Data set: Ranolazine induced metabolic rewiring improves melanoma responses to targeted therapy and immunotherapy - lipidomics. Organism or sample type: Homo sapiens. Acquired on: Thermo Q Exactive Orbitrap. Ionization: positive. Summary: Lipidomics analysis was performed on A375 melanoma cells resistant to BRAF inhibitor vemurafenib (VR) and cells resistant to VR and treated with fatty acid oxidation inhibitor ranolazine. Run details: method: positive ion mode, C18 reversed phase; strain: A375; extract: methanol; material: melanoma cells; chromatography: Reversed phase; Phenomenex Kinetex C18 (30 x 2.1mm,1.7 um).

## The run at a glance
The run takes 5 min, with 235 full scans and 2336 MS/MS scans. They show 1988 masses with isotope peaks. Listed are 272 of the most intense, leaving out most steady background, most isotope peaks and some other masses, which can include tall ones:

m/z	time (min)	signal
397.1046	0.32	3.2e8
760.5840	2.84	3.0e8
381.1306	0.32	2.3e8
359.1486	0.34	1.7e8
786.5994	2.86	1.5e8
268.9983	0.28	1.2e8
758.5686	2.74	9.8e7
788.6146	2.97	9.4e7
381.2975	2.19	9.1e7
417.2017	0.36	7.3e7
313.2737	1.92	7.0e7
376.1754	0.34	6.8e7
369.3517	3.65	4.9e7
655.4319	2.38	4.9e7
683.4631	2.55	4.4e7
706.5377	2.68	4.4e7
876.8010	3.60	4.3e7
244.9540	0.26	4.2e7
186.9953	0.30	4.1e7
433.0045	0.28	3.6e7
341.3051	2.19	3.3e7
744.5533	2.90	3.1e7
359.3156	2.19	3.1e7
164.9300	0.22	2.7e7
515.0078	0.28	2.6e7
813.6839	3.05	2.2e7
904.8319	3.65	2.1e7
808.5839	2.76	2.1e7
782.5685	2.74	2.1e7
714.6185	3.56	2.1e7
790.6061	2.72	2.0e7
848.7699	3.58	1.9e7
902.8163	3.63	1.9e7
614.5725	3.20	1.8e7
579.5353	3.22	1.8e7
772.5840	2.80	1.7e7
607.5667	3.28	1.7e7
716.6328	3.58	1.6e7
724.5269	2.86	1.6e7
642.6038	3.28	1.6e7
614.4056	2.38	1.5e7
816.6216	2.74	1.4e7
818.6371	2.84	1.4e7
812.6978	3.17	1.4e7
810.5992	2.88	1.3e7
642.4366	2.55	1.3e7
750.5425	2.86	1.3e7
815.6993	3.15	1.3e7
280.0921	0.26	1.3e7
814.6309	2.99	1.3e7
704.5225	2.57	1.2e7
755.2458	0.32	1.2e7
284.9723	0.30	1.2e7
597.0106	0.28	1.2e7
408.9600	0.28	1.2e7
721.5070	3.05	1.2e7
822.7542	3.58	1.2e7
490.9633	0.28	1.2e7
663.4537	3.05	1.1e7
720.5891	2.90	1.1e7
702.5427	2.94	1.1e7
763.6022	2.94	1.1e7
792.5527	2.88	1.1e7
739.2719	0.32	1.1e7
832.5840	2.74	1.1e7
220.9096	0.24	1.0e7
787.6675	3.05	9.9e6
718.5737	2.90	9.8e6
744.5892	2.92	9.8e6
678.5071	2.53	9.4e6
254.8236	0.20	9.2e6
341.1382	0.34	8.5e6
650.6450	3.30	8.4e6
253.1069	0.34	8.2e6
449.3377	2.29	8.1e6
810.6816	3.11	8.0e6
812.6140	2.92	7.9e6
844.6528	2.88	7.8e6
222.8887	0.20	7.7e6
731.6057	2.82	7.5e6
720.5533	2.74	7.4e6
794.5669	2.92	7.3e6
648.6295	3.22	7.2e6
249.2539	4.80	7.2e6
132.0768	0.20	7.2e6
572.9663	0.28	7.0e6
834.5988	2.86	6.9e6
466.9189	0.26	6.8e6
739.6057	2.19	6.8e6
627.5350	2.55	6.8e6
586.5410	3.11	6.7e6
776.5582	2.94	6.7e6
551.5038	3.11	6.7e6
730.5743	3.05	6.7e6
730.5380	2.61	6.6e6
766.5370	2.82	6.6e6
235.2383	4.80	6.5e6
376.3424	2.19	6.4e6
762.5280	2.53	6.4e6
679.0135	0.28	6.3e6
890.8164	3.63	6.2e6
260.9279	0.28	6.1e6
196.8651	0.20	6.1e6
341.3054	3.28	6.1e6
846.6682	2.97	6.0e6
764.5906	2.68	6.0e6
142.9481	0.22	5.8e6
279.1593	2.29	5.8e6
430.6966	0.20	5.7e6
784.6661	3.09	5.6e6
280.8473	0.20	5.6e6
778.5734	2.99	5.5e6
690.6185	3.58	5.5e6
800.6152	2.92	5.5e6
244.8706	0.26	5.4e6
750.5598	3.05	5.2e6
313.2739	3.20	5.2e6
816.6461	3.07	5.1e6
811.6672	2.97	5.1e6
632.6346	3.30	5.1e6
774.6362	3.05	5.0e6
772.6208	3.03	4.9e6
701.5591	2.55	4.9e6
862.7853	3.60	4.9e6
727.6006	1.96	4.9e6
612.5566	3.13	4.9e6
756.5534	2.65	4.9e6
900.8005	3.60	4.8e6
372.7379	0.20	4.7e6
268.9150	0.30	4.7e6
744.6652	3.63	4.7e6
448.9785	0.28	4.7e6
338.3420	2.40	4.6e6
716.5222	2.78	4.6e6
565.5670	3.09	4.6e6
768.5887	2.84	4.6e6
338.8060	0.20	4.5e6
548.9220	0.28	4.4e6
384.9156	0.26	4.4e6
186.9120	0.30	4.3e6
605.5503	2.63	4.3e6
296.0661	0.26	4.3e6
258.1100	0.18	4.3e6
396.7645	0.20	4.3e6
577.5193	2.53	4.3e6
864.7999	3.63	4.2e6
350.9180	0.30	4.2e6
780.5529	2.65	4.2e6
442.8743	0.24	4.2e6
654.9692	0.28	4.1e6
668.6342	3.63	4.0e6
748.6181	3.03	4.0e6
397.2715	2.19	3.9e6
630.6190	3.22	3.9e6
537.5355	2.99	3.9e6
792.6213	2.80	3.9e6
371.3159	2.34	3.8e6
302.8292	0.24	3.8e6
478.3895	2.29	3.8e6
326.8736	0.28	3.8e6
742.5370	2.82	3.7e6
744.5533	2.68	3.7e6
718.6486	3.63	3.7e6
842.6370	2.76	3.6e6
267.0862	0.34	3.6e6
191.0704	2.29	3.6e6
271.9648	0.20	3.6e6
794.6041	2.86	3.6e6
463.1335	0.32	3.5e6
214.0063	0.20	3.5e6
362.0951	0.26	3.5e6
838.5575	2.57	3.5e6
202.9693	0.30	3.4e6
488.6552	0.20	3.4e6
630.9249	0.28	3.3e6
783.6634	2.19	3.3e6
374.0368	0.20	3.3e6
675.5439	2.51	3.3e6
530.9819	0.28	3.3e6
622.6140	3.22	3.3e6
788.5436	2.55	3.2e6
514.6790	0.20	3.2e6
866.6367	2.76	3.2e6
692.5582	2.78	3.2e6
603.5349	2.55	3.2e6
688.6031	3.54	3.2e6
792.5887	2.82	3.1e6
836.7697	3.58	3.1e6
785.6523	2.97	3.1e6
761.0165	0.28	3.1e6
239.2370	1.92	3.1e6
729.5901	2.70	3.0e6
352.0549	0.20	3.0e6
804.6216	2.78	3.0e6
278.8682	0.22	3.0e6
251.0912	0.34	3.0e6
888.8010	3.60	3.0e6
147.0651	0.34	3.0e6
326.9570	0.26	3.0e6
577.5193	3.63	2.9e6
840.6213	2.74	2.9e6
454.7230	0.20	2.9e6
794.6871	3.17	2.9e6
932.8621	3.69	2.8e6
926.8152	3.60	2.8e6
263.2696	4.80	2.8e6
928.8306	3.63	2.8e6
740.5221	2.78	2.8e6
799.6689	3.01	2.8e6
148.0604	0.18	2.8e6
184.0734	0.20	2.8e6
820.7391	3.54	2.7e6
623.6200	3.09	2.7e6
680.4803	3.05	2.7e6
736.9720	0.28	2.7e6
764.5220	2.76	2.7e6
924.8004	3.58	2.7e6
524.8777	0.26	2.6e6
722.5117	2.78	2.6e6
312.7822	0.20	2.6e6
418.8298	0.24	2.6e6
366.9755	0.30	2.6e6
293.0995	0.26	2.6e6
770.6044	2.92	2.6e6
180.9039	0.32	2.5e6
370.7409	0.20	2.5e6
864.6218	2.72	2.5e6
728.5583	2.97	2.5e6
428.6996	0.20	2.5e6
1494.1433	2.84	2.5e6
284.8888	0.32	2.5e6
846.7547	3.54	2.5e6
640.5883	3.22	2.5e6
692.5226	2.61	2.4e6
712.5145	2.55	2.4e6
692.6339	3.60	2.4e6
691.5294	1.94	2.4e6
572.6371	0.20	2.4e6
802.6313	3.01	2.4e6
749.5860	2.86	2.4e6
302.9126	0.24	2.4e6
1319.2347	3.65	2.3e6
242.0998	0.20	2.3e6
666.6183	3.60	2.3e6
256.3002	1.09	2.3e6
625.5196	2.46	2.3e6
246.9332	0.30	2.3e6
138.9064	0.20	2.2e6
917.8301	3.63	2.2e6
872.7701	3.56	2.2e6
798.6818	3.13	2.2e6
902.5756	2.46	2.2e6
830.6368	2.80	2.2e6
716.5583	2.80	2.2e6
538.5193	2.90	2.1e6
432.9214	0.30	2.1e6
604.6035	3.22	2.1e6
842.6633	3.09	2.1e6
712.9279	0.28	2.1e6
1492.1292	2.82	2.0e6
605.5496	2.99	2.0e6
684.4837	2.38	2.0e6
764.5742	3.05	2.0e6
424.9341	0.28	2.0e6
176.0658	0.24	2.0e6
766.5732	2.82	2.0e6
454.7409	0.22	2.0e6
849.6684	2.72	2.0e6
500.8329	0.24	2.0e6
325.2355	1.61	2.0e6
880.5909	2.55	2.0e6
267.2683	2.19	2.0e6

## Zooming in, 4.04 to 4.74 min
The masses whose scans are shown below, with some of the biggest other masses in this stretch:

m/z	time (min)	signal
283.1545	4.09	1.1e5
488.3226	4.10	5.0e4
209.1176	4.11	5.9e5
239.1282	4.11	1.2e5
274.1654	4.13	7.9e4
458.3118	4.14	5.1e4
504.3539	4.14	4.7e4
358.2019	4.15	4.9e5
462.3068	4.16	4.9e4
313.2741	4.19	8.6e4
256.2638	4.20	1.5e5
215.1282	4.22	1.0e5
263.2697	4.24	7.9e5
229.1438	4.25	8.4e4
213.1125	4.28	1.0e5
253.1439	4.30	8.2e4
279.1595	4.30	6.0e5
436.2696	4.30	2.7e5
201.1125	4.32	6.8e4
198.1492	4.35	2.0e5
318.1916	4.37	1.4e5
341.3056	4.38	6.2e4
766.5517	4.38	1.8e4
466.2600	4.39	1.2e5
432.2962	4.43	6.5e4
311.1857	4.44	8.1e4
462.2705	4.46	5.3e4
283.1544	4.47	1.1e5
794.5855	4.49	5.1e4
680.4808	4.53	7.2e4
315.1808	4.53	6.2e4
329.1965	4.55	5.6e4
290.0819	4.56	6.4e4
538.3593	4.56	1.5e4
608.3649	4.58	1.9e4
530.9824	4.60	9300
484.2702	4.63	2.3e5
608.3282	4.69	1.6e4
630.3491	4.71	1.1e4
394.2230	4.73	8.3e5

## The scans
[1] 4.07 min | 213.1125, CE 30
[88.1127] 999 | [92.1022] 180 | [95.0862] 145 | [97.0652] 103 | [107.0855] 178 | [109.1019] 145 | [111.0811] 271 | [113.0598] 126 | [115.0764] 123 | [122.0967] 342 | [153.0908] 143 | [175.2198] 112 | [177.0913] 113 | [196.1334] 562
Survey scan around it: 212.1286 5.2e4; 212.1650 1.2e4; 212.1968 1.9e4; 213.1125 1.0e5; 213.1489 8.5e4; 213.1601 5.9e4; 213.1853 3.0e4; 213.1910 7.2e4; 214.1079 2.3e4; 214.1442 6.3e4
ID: Best ion formula, uncertain: C11H17O4+. The call may need more than this one scan. Much of the strong signal is not assigned to this ion. The spectrum may be mixed.

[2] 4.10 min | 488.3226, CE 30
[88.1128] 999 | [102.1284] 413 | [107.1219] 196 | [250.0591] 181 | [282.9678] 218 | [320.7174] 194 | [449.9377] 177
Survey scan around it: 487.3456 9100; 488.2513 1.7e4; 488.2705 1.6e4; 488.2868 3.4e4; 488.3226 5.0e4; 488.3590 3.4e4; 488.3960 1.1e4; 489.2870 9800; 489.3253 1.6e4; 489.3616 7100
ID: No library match. Formula: undetermined. Fragments with one fitting formula: 102.1284 C6H16N+, 88.1128 C5H14N+. The spectrum may be mixed.

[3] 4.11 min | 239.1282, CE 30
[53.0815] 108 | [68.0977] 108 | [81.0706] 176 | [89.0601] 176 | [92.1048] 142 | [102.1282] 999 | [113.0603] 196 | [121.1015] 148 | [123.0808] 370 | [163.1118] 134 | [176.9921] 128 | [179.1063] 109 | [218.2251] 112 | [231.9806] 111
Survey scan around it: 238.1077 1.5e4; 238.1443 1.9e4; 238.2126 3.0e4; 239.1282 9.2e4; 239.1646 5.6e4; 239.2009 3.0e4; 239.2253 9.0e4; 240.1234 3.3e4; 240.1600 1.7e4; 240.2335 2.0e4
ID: The ion is C13H19O4+. Possibly formed in the source. Much of the strong signal is not assigned to this ion. The spectrum may be mixed.

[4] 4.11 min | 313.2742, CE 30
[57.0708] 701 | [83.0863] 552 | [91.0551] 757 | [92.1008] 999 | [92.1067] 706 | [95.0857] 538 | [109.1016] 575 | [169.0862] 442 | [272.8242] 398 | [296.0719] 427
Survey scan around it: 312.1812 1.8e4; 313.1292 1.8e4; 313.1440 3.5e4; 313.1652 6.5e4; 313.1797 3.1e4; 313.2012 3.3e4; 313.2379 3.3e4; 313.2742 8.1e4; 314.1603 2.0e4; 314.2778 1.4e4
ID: Best ion formula, uncertain: C19H37O3+. The spectrum may be mixed.
Peak assignments: 57.0708 = C4H9+; 83.0863 = C6H11+; 91.0551 = C7H7+; 95.0857 = C7H11+; 109.1016 = C8H13+

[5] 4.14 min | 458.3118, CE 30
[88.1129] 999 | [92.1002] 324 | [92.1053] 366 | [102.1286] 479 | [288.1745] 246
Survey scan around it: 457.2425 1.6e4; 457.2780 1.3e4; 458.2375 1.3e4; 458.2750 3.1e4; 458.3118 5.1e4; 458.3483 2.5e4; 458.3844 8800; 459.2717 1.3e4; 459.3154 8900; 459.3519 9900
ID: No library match. Formula: undetermined. Fragments with one fitting formula: 102.1286 C6H16N+, 88.1129 C5H14N+. The spectrum may be mixed.

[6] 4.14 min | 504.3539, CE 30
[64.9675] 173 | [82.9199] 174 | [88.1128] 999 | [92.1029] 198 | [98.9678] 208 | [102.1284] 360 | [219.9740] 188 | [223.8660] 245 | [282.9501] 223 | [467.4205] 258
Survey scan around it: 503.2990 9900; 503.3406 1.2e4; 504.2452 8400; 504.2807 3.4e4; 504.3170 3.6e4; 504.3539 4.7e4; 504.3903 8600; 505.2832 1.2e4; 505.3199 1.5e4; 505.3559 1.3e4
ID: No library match. Formula: undetermined. Fragments with one fitting formula: 102.1284 C6H16N+, 88.1128 C5H14N+. The spectrum may be mixed.

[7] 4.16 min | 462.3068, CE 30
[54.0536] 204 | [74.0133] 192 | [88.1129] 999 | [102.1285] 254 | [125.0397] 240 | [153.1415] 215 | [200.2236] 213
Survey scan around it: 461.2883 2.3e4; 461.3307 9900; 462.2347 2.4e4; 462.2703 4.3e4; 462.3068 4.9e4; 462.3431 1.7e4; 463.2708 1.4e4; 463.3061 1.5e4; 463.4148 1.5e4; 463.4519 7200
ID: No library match. Formula candidates: C23H44NO8+, score 0.43. Fragments with one fitting formula: 102.1285 C6H16N+, 88.1129 C5H14N+. The spectrum may be mixed.

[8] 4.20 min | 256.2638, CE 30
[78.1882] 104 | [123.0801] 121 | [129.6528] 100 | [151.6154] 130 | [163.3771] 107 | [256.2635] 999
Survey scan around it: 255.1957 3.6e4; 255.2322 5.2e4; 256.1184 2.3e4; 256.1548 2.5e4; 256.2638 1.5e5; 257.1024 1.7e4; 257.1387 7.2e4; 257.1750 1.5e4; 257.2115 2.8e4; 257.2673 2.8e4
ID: The ion is C16H34NO+. A better scan would help confirm this.

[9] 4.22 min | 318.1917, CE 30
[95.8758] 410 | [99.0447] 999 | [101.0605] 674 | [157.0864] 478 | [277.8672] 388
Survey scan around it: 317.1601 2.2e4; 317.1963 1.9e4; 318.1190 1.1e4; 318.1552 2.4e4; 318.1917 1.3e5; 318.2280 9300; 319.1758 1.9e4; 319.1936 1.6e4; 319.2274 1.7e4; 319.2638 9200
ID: Best ion formula, uncertain: C15H28NO6+.
Possible structures for C15H24O6 [M+NH4]+ (probability): C=CC(=O)OCCOCC(C)(C)COCCOC(=O)C=C: 10%; not listed: 90%
Peak assignments: 99.0447 = C5H7O2+; 101.0605 = C5H9O2+; 157.0864 = C8H13O3+ (C7H15NO3 lost)

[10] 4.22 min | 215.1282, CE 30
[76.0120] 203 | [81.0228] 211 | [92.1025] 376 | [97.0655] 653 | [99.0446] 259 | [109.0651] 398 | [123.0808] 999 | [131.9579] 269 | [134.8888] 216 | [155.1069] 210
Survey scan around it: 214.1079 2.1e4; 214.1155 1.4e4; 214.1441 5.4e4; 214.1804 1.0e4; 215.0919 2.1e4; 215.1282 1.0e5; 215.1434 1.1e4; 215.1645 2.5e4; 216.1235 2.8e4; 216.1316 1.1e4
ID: C11H19O4+; most likely C11H18O4 as [M+H]+. No structure assigned.
Peak assignments: 97.0655 = C6H9O+ (C5H10O3 lost); 99.0446 = C5H7O2+ (C6H12O2 lost); 109.0651 = C7H9O+ (C4H10O3 lost); 123.0808 = C8H11O+ (C3H8O3 lost); 155.1069 = C9H15O2+ (C2H4O2 lost)

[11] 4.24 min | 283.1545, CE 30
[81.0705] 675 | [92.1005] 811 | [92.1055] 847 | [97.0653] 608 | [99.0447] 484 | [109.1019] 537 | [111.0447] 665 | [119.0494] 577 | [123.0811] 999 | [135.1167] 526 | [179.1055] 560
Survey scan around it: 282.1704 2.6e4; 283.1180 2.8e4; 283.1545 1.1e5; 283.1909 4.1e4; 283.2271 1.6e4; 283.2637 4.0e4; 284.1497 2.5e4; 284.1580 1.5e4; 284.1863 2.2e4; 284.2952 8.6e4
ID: Best ion formula, uncertain: C15H23O5+. A better scan would help confirm this. The spectrum may be mixed.
Peak assignments: 81.0705 = C6H9+; 97.0653 = C6H9O+ (C9H14O4 lost); 99.0447 = C5H7O2+ (C10H16O3 lost); 109.1019 = C8H13+ (C7H10O5 lost); 111.0447 = C6H7O2+ (C9H16O3 lost); 119.0494 = C8H7O+ (C7H16O4 lost); 123.0811 = C8H11O+ (C7H12O4 lost); 135.1167 = C10H15+ (C5H8O5 lost)

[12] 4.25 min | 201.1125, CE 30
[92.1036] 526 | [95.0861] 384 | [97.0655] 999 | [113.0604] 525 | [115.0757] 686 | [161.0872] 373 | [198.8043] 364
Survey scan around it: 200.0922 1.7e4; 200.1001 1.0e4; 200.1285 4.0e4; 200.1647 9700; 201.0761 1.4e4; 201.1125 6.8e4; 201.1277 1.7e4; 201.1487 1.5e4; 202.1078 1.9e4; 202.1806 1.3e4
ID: The ion is C10H17O4+.
Peak assignments: 95.0861 = C7H11+ (C3H6O4 lost); 97.0655 = C6H9O+ (C4H8O3 lost); 113.0604 = C6H9O2+ (C4H8O2 lost); 115.0757 = C6H11O2+ (C4H6O2 lost)

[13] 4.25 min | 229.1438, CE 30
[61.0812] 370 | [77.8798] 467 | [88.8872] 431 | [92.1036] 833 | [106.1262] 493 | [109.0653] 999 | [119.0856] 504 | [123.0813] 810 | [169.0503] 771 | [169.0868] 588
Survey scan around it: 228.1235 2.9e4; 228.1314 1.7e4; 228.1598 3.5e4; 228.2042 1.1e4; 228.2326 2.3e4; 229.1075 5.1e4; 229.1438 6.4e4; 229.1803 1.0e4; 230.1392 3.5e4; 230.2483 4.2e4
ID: Best ion formula, uncertain: C12H21O4+. Much of the strong signal is not assigned to this ion. The spectrum may be mixed.

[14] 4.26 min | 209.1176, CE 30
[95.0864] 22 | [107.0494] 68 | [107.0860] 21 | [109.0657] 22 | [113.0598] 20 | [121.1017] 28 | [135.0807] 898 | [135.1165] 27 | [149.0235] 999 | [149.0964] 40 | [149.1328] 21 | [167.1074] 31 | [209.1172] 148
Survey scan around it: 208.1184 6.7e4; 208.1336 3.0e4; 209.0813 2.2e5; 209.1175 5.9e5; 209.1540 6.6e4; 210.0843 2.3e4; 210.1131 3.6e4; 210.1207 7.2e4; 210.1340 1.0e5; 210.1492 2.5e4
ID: The ion is C12H17O3+. Possibly formed in the source.

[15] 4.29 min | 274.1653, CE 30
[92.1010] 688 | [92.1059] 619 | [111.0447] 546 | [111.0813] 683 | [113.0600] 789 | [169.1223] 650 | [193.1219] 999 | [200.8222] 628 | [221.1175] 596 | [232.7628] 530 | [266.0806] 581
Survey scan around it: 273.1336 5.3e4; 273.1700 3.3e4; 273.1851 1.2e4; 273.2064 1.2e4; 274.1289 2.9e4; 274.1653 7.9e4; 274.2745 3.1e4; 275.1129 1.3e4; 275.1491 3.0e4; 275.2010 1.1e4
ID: The ion is C13H24NO5+. A better scan would help confirm this. The spectrum may be mixed.

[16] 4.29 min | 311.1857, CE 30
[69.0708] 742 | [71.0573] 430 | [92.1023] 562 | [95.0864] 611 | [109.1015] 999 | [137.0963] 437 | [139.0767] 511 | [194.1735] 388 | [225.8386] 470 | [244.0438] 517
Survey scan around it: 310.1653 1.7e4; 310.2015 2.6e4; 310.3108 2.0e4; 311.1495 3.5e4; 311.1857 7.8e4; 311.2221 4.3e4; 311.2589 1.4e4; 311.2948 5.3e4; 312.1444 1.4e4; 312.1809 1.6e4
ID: Best ion formula, uncertain: C17H27O5+. The spectrum may be mixed.
Possible structures for C17H26O5 [M+H]+ (probability): COC1C2=C(C)C(=O)OC2(OC)CC2(O)CCCC(C)C12C: 5%; CC(C)=CCC(O)C1(C)OC2(CC1O)OC(C(C)C)=CC2=O (in silico): 5%; not listed: 90%
Peak assignments: 69.0708 = C5H9+; 95.0864 = C7H11+; 109.1015 = C8H13+; 137.0963 = C9H13O+ (C8H14O4 lost); 139.0767 = C8H11O2+ (C9H16O3 lost)

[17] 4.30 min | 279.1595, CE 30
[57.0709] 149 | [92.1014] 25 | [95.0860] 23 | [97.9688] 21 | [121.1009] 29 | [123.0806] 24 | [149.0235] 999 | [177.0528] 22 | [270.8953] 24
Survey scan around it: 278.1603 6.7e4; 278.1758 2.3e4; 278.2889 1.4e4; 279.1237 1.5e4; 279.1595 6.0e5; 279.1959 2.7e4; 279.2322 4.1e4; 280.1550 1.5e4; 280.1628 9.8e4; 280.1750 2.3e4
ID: Tentatively Dibutyl phthalate, CCCCOC(=O)c1ccccc1C(=O)OCCCC or a related isomer (C16H22O4, [M+H]+). Class: Benzene and substituted derivatives.
Peak assignments: 57.0709 = C4H9+; 149.0235 = C8H5O3+ (C8H18O lost)

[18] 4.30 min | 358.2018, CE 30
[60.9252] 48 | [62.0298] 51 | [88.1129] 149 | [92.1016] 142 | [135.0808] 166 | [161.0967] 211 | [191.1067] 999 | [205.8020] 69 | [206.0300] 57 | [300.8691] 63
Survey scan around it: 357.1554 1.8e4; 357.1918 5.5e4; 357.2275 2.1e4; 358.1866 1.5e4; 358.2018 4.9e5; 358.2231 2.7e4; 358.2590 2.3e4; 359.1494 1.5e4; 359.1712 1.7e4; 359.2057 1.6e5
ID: The ion is C21H28NO4+. A better scan would help confirm this.

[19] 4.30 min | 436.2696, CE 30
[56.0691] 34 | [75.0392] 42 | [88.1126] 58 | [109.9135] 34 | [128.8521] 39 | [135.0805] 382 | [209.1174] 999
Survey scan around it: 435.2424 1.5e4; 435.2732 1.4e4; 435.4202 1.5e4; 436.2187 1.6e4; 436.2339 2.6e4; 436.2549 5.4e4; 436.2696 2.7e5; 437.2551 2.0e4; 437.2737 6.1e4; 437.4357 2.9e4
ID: C24H38NO6+; most likely C24H34O6 as [M+NH4]+. No structure assigned.
Possible structures for C24H34O6 [M+NH4]+ (probability): CC(C)OCC(O)COc1ccc(C(C)(C)c2ccc(OCC(O)CO)cc2)cc1: 46%; not listed: 54%
Peak assignments: 135.0805 = C9H11O+; 209.1174 = C12H17O3+

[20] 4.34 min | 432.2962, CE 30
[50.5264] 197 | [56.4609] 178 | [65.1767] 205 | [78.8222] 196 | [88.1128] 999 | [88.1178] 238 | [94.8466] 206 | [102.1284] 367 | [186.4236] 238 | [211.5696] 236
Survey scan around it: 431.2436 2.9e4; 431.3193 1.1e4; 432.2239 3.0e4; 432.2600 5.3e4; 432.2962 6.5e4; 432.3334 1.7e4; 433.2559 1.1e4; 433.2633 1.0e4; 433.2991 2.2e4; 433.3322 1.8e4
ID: Best ion formula, uncertain: C22H42NO7+. Much of the strong signal is not assigned to this ion. The spectrum may be mixed.

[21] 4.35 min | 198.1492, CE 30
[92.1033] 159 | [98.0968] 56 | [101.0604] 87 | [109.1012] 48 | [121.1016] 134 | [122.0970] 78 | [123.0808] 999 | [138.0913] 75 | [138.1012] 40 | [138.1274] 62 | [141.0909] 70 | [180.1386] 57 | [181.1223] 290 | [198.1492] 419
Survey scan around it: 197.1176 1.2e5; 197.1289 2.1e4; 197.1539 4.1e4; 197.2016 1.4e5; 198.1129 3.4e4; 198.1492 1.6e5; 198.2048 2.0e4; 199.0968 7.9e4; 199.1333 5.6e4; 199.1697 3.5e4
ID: Best ion formula, uncertain: C11H20NO2+. The call may need more than this one scan.
Peak assignments: 98.0968 = C6H12N+ (C5H8O2 lost); 101.0604 = C5H9O2+ (C6H11N lost); 109.1012 = C8H13+ (C3H7NO2 lost); 121.1016 = C9H13+ (C2H7NO2 lost); 122.0970 = C8H12N+ (C3H8O2 lost); 123.0808 = C8H11O+ (C3H9NO lost); 138.0913 = C8H12NO+ (C3H8O lost); 141.0909 = C8H13O2+ (C3H7N lost); 180.1386 = C11H18NO+ (H2O lost); 198.1492 = C11H20NO2+ precursor

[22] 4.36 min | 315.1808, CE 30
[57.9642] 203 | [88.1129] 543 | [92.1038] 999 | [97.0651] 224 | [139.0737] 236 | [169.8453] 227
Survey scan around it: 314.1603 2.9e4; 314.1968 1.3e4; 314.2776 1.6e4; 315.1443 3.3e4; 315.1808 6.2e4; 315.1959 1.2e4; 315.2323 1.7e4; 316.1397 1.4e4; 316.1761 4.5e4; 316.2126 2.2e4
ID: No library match. Formula: undetermined. Fragments with one fitting formula: 97.0651 C6H9O+, 88.1129 C5H14N+. The spectrum may be mixed.

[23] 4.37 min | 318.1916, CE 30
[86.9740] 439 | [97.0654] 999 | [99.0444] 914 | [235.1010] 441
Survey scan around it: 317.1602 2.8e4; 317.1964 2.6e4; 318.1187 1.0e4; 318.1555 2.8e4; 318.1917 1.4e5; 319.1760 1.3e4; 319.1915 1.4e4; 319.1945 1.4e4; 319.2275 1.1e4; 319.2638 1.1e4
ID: Best ion formula, uncertain: C15H28NO6+. A better scan would help confirm this.
Peak assignments: 97.0654 = C6H9O+; 99.0444 = C5H7O2+

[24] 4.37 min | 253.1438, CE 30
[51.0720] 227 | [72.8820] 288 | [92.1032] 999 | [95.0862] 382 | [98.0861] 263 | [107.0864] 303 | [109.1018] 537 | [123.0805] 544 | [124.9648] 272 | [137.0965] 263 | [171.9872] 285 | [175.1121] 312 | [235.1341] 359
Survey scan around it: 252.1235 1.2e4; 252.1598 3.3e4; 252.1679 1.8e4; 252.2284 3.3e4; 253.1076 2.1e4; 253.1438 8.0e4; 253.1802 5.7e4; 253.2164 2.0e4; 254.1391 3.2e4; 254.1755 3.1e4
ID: Best ion formula, uncertain: C14H21O4+. The spectrum may be mixed.
Possible structures for C14H20O4 [M+H]+ (probability): Talaperoxide d, CC1(C)CCC(=O)C2(C)OOC3CC12CCC3=O: 24%; COC1=C(C)C(=O)C(C(=O)C(C)C)C(=O)C1(C)C: 11%; 9,9-dimethyl-8-(3-oxobutyl)-2-oxaspiro[4.4]nonane-1,7-dione, CC(=O)CCC1C(=O)CC2(CCOC2=O)C1(C)C: 4%; not listed: 61%
Peak assignments: 95.0862 = C7H11+ (C7H10O4 lost); 107.0864 = C8H11+ (C6H10O4 lost); 109.1018 = C8H13+ (C6H8O4 lost); 123.0805 = C8H11O+ (C6H10O3 lost); 137.0965 = C9H13O+ (C5H8O3 lost); 175.1121 = C12H15O+ (C2H6O3 lost); 235.1341 = C14H19O3+ (H2O lost)

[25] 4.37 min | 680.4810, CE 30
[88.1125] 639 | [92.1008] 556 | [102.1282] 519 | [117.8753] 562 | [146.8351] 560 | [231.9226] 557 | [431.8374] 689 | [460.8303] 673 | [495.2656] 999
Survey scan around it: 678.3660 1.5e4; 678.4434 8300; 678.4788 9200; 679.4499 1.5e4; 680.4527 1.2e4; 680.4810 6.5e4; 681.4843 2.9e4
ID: The ion is C42H67NO4P+. This ion alone may not settle the call. Much of the strong signal is not assigned to this ion.

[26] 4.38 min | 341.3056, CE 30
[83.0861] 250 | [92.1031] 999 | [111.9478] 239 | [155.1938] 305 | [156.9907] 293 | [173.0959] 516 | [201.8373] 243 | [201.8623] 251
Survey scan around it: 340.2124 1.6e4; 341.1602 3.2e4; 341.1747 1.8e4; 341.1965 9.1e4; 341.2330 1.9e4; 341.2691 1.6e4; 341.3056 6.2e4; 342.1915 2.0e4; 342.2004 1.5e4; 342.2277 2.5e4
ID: Best ion formula, uncertain: C21H41O3+. A better scan would help confirm this. Much of the strong signal is not assigned to this ion. The spectrum may be mixed.

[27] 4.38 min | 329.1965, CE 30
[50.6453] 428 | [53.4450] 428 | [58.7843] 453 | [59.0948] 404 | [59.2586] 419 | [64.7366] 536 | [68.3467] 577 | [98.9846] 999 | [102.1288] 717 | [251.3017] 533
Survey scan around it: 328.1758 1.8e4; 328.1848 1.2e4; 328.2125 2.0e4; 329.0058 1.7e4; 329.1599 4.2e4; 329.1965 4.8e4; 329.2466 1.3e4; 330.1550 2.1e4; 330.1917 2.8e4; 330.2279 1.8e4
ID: Best ion formula, uncertain: C17H29O6+. This ion alone may not settle the call. Much of the strong signal is not assigned to this ion. The spectrum may be mixed.

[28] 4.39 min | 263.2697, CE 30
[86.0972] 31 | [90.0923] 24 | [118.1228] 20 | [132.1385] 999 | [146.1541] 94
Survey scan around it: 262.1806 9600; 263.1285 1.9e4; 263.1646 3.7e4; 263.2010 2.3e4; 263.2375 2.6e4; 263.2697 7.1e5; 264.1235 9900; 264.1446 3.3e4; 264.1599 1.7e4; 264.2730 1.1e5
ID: The ion at 132.1385 would be the monomer if this is a proton-bound dimer. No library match. Formula: undetermined. Fragments with one fitting formula: 146.1541 C8H20NO+, 132.1385 C7H18NO+.

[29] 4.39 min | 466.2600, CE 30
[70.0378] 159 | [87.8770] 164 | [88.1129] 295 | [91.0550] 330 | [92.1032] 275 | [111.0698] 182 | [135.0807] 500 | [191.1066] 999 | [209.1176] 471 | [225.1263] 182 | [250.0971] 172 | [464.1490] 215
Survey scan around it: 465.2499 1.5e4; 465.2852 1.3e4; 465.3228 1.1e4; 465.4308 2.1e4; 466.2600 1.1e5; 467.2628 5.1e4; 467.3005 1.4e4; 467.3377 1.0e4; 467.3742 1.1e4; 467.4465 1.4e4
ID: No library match. Formula: undetermined. Fragments with one fitting formula: 91.0550 C7H7+, 88.1129 C5H14N+.

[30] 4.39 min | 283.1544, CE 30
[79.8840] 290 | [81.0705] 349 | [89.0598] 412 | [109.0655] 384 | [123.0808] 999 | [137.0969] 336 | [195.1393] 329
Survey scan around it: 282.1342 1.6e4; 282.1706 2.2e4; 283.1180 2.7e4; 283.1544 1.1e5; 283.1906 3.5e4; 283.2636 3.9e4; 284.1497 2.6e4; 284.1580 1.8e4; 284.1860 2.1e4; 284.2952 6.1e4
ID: Best ion formula, uncertain: C15H23O5+. The spectrum may be mixed.
Possible structures for C15H22O5 [M+H]+ (probability): 2,5,8,11,14-Pentadecanepentone, CC(=O)CCC(=O)CCC(=O)CCC(=O)CCC(C)=O: 11%; CCOC(=O)C(C(=O)OCC)C1(C)CC(=O)C(C)=C1C: 3%; not listed: 86%
Peak assignments: 81.0705 = C6H9+; 89.0598 = C4H9O2+ (C11H14O3 lost); 109.0655 = C7H9O+ (C8H14O4 lost); 123.0808 = C8H11O+ (C7H12O4 lost); 137.0969 = C9H13O+ (C6H10O4 lost); 195.1393 = C12H19O2+ (C3H4O3 lost)

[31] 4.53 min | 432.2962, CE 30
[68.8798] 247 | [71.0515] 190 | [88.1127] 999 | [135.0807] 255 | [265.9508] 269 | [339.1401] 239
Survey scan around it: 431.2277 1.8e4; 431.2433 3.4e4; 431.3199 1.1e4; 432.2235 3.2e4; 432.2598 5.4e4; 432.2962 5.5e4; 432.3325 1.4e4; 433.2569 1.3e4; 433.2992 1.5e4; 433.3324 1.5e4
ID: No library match. Formula candidates: C22H42NO7+, score 0.20. Fragments with one fitting formula: 88.1127 C5H14N+. The spectrum may be mixed.

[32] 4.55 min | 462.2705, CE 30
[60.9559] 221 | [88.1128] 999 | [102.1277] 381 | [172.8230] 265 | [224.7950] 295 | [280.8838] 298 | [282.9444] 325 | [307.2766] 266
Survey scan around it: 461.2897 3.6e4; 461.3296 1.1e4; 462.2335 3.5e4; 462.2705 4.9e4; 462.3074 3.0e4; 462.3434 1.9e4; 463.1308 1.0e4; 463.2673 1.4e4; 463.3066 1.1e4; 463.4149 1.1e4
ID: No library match. Formula: undetermined. Fragments with one fitting formula: 102.1277 C6H16N+, 88.1128 C5H14N+. The spectrum may be mixed.

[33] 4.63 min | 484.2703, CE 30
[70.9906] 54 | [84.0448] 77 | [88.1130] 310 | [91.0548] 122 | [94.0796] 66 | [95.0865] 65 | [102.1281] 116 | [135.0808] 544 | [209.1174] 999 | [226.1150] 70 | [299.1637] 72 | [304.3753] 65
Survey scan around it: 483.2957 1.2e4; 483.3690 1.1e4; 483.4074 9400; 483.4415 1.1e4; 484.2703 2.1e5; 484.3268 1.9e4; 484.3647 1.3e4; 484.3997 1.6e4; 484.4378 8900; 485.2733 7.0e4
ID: The ion is C28H38NO6+.
Peak assignments: 91.0548 = C7H7+; 95.0865 = C7H11+; 135.0808 = C9H11O+; 209.1174 = C12H17O3+

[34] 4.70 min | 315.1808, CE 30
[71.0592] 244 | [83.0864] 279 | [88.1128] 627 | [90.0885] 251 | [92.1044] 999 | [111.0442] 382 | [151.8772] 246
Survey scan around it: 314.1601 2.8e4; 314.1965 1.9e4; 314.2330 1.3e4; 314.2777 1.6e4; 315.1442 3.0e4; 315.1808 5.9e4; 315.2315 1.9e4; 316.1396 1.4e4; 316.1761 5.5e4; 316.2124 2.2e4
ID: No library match. Formula: undetermined. Fragments with one fitting formula: 88.1128 C5H14N+, 83.0864 C6H11+. The spectrum may be mixed.

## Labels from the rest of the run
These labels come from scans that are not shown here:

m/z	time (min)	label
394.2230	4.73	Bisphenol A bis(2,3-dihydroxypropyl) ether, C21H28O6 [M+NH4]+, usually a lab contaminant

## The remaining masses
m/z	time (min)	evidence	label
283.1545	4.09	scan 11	tentatively C15H23O5+ (the spectrum may be mixed)
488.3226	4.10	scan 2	unknown
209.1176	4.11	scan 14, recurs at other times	probably C12H17O3+ (perhaps background, or a peak's tail)
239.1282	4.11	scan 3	probably C13H19O4+ (the spectrum may be mixed)
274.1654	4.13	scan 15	probably C13H24NO5+ (the spectrum may be mixed)
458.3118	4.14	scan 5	unknown
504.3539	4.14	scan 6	unknown
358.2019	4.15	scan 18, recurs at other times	probably C21H28NO4+ (perhaps background, or a peak's tail)
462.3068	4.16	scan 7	unknown
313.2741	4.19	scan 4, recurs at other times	tentatively C19H37O3+ (the spectrum may be mixed) (perhaps background, or a peak's tail)
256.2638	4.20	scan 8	probably C16H34NO+
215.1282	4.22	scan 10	probably C11H18O4 [M+H]+
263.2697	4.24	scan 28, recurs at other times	unknown (perhaps background, or a peak's tail)
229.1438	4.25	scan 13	tentatively C12H21O4+ (the spectrum may be mixed)
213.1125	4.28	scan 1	tentatively C11H17O4+ (the spectrum may be mixed)
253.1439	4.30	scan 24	tentatively C14H21O4+ (the spectrum may be mixed)
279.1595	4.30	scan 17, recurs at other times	tentatively Dibutyl phthalate or an isomer, C16H22O4 [M+H]+, usually a lab contaminant (perhaps background, or a peak's tail)
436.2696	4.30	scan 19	probably C24H34O6 [M+NH4]+
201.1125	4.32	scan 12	C10H17O4+
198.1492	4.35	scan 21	tentatively C11H20NO2+
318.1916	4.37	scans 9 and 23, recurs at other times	tentatively C15H28NO6+ (perhaps background, or a peak's tail)
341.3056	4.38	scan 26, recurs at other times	tentatively C21H41O3+ (the spectrum may be mixed) (perhaps background, or a peak's tail)
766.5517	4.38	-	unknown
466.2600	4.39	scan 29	unknown
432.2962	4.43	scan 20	tentatively C22H42NO7+ (the spectrum may be mixed)
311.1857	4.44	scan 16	tentatively C17H27O5+ (the spectrum may be mixed)
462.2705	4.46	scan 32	unknown
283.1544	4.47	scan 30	tentatively C15H23O5+ (the spectrum may be mixed)
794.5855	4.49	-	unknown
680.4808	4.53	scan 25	probably C42H67NO4P+ (the spectrum may be mixed)
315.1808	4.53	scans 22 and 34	unknown
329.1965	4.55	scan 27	tentatively C17H29O6+ (the spectrum may be mixed)
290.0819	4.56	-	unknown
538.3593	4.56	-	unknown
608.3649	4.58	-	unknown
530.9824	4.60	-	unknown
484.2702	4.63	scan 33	C28H38NO6+
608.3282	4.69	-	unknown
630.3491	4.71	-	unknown